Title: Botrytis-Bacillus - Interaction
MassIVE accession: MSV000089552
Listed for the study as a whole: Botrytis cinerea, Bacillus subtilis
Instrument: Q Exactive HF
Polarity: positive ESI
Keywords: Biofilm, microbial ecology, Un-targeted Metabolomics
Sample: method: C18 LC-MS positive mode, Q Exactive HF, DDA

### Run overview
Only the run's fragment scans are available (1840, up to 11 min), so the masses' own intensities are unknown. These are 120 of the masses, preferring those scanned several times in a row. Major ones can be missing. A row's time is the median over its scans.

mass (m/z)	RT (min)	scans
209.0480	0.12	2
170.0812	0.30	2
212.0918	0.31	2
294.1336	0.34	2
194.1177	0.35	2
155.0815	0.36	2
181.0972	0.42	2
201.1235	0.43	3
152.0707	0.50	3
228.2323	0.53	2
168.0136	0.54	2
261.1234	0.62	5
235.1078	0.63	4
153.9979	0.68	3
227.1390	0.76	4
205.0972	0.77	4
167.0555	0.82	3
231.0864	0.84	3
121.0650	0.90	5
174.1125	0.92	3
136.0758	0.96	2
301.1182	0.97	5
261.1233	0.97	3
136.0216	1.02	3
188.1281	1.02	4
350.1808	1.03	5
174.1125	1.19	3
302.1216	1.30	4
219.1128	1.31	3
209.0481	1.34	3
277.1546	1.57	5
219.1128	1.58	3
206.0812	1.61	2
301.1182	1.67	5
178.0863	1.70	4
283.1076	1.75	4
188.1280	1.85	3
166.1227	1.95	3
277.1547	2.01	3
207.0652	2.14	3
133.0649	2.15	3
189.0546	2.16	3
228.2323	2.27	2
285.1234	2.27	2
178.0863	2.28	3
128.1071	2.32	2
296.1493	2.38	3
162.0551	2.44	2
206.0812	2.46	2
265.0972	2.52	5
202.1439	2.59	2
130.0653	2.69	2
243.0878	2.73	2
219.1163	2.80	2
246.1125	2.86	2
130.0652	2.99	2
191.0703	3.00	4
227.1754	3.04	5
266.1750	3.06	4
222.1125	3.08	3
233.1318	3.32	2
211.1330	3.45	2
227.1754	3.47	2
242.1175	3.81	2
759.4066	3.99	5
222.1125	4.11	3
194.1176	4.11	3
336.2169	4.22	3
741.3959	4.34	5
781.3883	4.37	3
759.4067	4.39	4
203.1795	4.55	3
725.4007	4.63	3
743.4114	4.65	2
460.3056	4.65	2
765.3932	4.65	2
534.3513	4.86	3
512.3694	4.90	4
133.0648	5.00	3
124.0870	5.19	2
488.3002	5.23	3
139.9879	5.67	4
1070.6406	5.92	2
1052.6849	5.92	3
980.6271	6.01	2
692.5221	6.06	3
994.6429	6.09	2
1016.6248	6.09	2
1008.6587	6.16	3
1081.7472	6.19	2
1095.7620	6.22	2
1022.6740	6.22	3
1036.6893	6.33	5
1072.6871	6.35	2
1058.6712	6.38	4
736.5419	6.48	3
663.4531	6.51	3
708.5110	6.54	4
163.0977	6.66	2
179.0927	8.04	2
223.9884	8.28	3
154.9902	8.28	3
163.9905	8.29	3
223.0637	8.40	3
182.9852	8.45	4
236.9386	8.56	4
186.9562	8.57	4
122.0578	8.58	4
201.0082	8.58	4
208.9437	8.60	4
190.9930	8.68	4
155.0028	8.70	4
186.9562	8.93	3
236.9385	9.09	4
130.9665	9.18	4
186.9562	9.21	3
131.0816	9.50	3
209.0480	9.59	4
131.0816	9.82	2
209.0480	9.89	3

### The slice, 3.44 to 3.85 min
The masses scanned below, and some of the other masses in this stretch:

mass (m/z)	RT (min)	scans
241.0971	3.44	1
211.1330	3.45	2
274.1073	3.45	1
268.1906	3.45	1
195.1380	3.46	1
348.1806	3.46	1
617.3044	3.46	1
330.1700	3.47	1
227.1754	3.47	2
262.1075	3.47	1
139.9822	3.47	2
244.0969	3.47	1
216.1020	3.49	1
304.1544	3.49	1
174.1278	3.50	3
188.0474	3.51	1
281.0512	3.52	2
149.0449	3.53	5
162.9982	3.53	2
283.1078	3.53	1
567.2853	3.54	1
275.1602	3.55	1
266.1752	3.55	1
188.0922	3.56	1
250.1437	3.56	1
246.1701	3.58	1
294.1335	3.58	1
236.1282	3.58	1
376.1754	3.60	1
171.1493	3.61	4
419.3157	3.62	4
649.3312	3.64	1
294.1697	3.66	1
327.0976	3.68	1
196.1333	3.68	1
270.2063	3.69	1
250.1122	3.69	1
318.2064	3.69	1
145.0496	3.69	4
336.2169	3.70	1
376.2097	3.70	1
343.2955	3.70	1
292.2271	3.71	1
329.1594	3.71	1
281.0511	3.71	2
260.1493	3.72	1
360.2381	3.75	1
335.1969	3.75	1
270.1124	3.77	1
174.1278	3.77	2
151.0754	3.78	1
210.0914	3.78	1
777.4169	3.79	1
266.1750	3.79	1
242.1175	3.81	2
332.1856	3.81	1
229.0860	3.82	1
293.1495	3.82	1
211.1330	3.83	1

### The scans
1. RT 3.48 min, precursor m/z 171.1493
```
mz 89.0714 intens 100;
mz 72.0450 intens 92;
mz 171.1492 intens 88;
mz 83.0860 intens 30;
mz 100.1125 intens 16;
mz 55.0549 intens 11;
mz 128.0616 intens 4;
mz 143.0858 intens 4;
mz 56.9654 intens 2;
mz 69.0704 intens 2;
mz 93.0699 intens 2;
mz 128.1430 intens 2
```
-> Likely formula C9H18N2O ([M+H]+, ion C9H19N2O+).
Peaks: 55.0549 C4H7+ (C5H12N2O lost); 72.0450 C3H6NO+ (C6H13N lost); 83.0860 C6H11+ (C3H8N2O lost); 89.0714 C3H9N2O+ (C6H10 lost); 100.1125 C6H14N+ (C3H5NO lost); 171.1492 precursor
Chance of each structure for C9H18N2O [M+H]+: 0.28 3-Cyclohexyl-1,1-dimethylurea, CN(C)C(=O)NC1CCCCC1; 0.72 other

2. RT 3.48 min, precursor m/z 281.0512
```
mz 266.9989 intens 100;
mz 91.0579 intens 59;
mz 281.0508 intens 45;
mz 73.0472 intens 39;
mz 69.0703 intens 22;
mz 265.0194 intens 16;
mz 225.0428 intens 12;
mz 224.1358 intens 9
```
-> Reads as siloxane background ion.

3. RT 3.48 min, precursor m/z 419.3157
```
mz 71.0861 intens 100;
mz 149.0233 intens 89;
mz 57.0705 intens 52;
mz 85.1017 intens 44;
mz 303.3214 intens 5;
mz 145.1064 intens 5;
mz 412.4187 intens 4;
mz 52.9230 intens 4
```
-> Likely formula C26H42O4 ([M+H]+, ion C26H43O4+). Likely class: Benzene and substituted derivatives.
Peaks: 57.0705 C4H9+; 71.0861 C5H11+; 85.1017 C6H13+; 149.0233 C8H5O3+

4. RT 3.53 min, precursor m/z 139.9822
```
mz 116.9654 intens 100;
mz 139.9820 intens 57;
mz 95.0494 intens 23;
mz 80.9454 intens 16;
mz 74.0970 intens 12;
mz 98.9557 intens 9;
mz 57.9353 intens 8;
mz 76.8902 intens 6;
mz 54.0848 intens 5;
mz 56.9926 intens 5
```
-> Reads as inorganic or metal-containing ion.

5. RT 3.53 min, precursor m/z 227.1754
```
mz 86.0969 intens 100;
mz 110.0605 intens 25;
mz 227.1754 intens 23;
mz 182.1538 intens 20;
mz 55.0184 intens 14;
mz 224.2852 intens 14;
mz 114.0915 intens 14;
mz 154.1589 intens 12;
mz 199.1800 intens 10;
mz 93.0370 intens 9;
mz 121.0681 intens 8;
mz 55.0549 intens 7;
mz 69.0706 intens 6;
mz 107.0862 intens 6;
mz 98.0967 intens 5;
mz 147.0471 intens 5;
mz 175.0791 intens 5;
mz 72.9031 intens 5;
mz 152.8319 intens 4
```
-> [M+H]+ of C12H22N2O2; a weak lead is Cyclo(L-leucyl-leucyl), CC(C)CC1NC(=O)C(CC(C)C)NC1=O or something close to it.
Peaks: 55.0184 C3H3O+ (C9H20N2O lost); 55.0549 C4H7+ (C8H16N2O2 lost); 69.0706 C5H9+ (C7H14N2O2 lost); 86.0969 C5H12N+ (C7H11NO2 lost); 98.0967 C6H12N+ (C6H11NO2 lost); 107.0862 C8H11+ (C4H12N2O2 lost); 110.0605 C6H8NO+ (C6H15NO lost); 114.0915 C6H12NO+ (C6H11NO lost); 154.1589 C10H20N+ (C2H3NO2 lost); 182.1538 C11H20NO+ (CH3NO lost); 199.1800 C11H23N2O+ (CO lost); 227.1754 precursor

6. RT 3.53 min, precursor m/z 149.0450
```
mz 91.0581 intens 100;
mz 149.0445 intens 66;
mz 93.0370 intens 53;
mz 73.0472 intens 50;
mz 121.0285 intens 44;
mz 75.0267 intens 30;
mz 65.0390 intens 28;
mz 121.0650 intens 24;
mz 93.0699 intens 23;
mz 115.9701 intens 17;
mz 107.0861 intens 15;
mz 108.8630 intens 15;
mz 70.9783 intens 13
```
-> Tentative composition C5H9O5+. A better scan would help confirm this. Much of the strong signal is not assigned to this ion.

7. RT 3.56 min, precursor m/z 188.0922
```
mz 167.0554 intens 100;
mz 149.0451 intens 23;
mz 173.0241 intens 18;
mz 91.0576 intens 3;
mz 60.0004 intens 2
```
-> Reads as siloxane background ion.

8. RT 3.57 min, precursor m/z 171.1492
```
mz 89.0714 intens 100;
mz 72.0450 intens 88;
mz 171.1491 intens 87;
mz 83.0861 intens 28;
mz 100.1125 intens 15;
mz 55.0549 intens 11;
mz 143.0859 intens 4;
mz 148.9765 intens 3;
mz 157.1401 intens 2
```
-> Likely formula C9H18N2O ([M+H]+, ion C9H19N2O+).
Peaks: 55.0549 C4H7+ (C5H12N2O lost); 72.0450 C3H6NO+ (C6H13N lost); 83.0861 C6H11+ (C3H8N2O lost); 89.0714 C3H9N2O+ (C6H10 lost); 100.1125 C6H14N+ (C3H5NO lost); 171.1491 precursor
Chance of each structure for C9H18N2O [M+H]+: 0.28 3-Cyclohexyl-1,1-dimethylurea, CN(C)C(=O)NC1CCCCC1; 0.72 other

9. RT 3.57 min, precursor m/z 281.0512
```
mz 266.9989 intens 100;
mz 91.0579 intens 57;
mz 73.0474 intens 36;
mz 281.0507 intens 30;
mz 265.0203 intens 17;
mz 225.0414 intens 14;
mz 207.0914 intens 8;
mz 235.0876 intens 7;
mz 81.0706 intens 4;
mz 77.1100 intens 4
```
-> Reads as siloxane background ion.

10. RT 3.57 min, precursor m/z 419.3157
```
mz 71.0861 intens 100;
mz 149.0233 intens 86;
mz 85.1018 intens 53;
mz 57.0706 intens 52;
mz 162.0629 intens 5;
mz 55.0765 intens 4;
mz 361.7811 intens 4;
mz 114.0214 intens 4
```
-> Likely formula C26H42O4 ([M+H]+, ion C26H43O4+).
Peaks: 57.0706 C4H9+; 71.0861 C5H11+; 85.1018 C6H13+; 149.0233 C8H5O3+

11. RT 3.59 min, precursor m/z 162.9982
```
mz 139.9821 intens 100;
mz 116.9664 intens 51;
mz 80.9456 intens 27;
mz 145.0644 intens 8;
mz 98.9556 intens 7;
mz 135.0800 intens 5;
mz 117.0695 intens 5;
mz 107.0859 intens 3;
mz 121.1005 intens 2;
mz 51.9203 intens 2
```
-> Reads as inorganic or metal-containing ion.

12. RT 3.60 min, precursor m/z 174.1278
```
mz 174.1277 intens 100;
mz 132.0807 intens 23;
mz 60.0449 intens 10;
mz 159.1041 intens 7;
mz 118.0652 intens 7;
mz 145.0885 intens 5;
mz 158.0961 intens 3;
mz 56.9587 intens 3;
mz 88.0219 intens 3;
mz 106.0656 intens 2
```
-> Likely 2,2,4-Trimethyl-1,2-dihydroquinoline, CC1=CC(C)(C)Nc2ccccc21 (C12H15N, [M+H]+).
Peaks: 106.0656 C7H8N+ (C5H8 lost); 118.0652 C8H8N+ (C4H8 lost); 132.0807 C9H10N+ (C3H6 lost); 145.0885 C10H11N+•; 158.0961 C11H12N+ (CH4 lost); 159.1041 C11H13N+•; 174.1277 precursor
Chance of each structure for C12H15N [M+H]+: 0.82 2,2,4-Trimethyl-1,2-dihydroquinoline, CC1=CC(C)(C)Nc2ccccc21; 0.18 other

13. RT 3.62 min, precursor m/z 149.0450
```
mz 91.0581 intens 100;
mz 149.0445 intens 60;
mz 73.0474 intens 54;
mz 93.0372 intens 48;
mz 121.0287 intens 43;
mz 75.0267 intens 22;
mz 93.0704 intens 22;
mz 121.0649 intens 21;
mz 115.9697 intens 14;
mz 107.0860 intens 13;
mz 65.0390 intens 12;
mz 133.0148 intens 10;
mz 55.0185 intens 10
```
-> Tentative composition C5H9O5+. A better scan would help confirm this. Much of the strong signal is not assigned to this ion.

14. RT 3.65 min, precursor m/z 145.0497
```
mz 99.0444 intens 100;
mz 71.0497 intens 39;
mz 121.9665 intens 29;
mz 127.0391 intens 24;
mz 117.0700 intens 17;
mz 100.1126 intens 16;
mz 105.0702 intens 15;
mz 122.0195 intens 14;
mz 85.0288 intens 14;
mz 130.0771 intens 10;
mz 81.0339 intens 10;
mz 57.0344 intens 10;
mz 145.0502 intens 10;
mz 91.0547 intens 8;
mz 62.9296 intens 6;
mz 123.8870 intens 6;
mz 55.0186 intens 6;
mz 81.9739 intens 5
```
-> Ion formula C6H9O4+; adduct and structure open. A better scan would help confirm this.
Peaks: 55.0186 C3H3O+ (C3H6O3 lost); 57.0344 C3H5O+ (C3H4O3 lost); 71.0497 C4H7O+ (C2H2O3 lost); 81.0339 C5H5O+ (CH2O2 + H2O lost); 85.0288 C4H5O2+ (C2H4O2 lost); 99.0444 C5H7O2+ (CH2O2 lost); 127.0391 C6H7O3+ (H2O lost); 145.0502 precursor

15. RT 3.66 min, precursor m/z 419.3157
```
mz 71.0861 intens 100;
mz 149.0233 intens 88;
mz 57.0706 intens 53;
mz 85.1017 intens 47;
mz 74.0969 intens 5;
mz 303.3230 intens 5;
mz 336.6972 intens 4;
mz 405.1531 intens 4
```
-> Likely formula C26H42O4 ([M+H]+, ion C26H43O4+). Likely class: Benzene and substituted derivatives.
Peaks: 57.0706 C4H9+; 71.0861 C5H11+; 85.1017 C6H13+; 149.0233 C8H5O3+

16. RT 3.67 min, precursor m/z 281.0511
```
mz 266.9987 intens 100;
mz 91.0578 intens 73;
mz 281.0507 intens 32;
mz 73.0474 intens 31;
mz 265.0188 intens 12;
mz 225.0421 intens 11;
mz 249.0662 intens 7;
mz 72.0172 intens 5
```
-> Reads as siloxane background ion.

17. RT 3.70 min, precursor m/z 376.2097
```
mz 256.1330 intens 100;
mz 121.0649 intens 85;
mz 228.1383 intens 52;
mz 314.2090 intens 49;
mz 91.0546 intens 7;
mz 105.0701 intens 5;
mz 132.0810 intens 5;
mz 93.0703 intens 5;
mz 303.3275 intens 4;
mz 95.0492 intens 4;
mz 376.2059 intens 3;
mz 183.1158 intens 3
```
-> Tentative formulas, best first: C19H31NNaO5+, score 0.13. Small ions: 132.0810 C9H10N+, 121.0649 C8H9O+, 105.0701 C8H9+, 91.0546 C7H7+.

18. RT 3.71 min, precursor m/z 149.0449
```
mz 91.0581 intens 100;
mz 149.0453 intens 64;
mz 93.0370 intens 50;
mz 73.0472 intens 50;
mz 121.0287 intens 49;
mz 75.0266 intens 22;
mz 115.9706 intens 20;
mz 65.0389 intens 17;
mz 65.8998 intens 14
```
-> Tentative composition C5H9O5+. A better scan would help confirm this. Much of the strong signal is not assigned to this ion.

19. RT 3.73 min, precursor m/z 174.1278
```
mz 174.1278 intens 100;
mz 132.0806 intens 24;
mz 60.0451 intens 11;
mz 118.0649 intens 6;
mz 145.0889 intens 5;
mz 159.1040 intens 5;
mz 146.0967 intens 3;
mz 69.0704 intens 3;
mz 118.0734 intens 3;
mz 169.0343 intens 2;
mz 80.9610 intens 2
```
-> Likely 2,2,4-Trimethyl-1,2-dihydroquinoline, CC1=CC(C)(C)Nc2ccccc21 (C12H15N, [M+H]+). Likely class: Quinolines and derivatives.
Peaks: 69.0704 C5H9+ (C7H7N lost); 118.0649 C8H8N+ (C4H8 lost); 132.0806 C9H10N+ (C3H6 lost); 145.0889 C10H11N+•; 146.0967 C10H12N+ (C2H4 lost); 159.1040 C11H13N+•; 174.1278 precursor
Chance of each structure for C12H15N [M+H]+: 0.81 2,2,4-Trimethyl-1,2-dihydroquinoline, CC1=CC(C)(C)Nc2ccccc21; 0.19 other

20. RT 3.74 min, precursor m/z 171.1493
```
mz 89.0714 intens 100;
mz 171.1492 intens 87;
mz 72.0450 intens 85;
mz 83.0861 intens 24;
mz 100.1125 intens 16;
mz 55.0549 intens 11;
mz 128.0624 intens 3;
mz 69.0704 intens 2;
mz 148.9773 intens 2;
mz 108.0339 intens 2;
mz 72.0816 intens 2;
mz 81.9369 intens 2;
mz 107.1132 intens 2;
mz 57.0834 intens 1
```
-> Likely formula C9H18N2O ([M+H]+, ion C9H19N2O+).
Peaks: 55.0549 C4H7+ (C5H12N2O lost); 72.0450 C3H6NO+ (C6H13N lost); 83.0861 C6H11+ (C3H8N2O lost); 89.0714 C3H9N2O+ (C6H10 lost); 100.1125 C6H14N+ (C3H5NO lost); 171.1492 precursor
Chance of each structure for C9H18N2O [M+H]+: 0.28 3-Cyclohexyl-1,1-dimethylurea, CN(C)C(=O)NC1CCCCC1; 0.72 other

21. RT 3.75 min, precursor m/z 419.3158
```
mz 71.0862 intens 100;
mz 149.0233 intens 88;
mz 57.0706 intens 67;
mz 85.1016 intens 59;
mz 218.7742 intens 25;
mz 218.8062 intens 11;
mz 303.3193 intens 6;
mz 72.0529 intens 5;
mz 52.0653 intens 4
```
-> Likely formula C26H42O4 ([M+H]+, ion C26H43O4+). Likely class: Benzene and substituted derivatives.
Peaks: 57.0706 C4H9+; 71.0862 C5H11+; 85.1016 C6H13+; 149.0233 C8H5O3+

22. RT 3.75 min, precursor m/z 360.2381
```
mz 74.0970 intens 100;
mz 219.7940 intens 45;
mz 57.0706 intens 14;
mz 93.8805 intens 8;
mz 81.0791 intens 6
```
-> Tentative composition C18H34NO6+.
Peaks: 57.0706 C4H9+; 74.0970 C4H12N+

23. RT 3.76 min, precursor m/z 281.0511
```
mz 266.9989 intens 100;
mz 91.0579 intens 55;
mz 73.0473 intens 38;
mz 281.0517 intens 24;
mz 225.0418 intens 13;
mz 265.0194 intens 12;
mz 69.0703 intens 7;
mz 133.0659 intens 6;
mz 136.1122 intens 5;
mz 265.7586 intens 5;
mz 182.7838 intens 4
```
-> Reads as siloxane background ion.

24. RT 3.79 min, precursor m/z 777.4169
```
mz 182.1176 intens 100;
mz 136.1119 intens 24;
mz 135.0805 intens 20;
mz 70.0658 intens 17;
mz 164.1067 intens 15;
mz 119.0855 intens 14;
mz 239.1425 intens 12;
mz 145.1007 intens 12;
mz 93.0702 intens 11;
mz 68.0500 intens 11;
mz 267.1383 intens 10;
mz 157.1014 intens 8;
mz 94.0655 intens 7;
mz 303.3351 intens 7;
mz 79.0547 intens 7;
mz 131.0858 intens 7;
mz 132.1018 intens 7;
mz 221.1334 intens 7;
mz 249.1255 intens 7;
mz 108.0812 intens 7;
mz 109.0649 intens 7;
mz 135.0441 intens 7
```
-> Small ions: 157.1014 C12H13+, 136.1119 C9H14N+, 135.0805 C9H11O+, 132.1018 C6H14NO2+, 131.0858 C10H11+, 119.0855 C9H11+, 109.0649 C7H9O+, 108.0812 C7H10N+, 94.0655 C6H8N+, 93.0702 C7H9+, 79.0547 C6H7+, 70.0658 C4H8N+, 68.0500 C4H6N+.

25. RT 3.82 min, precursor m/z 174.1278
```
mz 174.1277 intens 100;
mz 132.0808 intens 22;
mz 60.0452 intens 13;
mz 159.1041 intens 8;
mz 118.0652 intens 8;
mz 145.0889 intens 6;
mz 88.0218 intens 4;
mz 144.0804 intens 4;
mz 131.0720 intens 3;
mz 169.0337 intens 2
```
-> Likely 2,2,4-Trimethyl-1,2-dihydroquinoline, CC1=CC(C)(C)Nc2ccccc21 (C12H15N, [M+H]+). Likely class: Quinolines and derivatives.
Peaks: 118.0652 C8H8N+ (C4H8 lost); 132.0808 C9H10N+ (C3H6 lost); 144.0804 C10H10N+ (C2H6 lost); 145.0889 C10H11N+•; 159.1041 C11H13N+•; 174.1277 precursor
Chance of each structure for C12H15N [M+H]+: 0.82 2,2,4-Trimethyl-1,2-dihydroquinoline, CC1=CC(C)(C)Nc2ccccc21; 0.18 other

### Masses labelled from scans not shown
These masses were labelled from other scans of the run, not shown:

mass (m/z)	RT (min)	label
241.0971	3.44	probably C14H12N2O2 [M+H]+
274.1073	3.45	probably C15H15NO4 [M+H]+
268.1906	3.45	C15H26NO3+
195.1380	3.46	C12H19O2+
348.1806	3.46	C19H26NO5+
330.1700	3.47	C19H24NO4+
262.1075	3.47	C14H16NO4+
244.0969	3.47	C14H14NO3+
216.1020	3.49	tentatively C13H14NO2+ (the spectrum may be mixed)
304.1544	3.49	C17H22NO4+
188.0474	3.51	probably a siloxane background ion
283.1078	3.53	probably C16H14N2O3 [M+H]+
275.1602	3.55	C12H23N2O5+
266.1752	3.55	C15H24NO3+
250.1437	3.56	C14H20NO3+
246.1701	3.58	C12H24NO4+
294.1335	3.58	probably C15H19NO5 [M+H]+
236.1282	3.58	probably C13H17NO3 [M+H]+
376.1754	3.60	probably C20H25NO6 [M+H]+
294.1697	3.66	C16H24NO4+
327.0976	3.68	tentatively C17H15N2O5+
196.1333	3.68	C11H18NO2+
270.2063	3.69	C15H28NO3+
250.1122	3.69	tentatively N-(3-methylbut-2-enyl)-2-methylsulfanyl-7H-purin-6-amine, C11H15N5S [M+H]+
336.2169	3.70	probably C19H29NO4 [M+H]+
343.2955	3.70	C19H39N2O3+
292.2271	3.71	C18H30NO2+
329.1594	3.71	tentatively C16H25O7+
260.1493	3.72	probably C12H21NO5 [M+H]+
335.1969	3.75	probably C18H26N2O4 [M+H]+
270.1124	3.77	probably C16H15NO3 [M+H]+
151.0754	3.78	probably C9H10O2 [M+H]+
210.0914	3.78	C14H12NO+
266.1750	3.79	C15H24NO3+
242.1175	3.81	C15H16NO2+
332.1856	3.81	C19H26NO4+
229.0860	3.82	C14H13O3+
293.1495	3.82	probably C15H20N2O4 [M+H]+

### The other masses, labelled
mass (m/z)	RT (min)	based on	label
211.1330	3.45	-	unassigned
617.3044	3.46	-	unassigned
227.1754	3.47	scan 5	tentatively Cyclo(L-leucyl-leucyl) or an isomer, C12H22N2O2 [M+H]+
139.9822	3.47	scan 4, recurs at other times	probably an inorganic or metal-containing ion (perhaps background, or a peak's tail)
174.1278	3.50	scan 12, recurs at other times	likely 2,2,4-Trimethyl-1,2-dihydroquinoline, C12H15N [M+H]+, usually a lab contaminant (perhaps background, or a peak's tail)
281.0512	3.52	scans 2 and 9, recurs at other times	probably a siloxane background ion (perhaps background, or a peak's tail)
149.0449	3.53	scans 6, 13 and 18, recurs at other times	tentatively C5H9O5+ (the spectrum may be mixed) (perhaps background, or a peak's tail)
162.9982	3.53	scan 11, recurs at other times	probably an inorganic or metal-containing ion (perhaps background, or a peak's tail)
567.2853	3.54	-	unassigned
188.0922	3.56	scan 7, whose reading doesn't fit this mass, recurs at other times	unassigned (perhaps background, or a peak's tail)
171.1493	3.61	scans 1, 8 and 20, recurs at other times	probably C9H18N2O [M+H]+ (perhaps background, or a peak's tail)
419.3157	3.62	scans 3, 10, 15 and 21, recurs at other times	probably C26H42O4 [M+H]+ (perhaps background, or a peak's tail)
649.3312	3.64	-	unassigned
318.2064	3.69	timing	probably [M+H-H2O]+ of the molecule that gives 336.2169 (C19H29NO4)
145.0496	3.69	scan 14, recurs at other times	probably C6H9O4+ (perhaps background, or a peak's tail)
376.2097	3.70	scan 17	unassigned
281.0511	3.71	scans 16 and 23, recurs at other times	probably a siloxane background ion (perhaps background, or a peak's tail)
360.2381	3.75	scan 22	tentatively C18H34NO6+
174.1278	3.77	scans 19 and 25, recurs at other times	likely 2,2,4-Trimethyl-1,2-dihydroquinoline, C12H15N [M+H]+, usually a lab contaminant (perhaps background, or a peak's tail)
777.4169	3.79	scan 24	unassigned
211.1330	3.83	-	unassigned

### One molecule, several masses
- At 3.70 min, 2 masses probably come from one molecule, C19H29NO4: 336.2169 [M+H]+ and 318.2064 [M+H-H2O]+.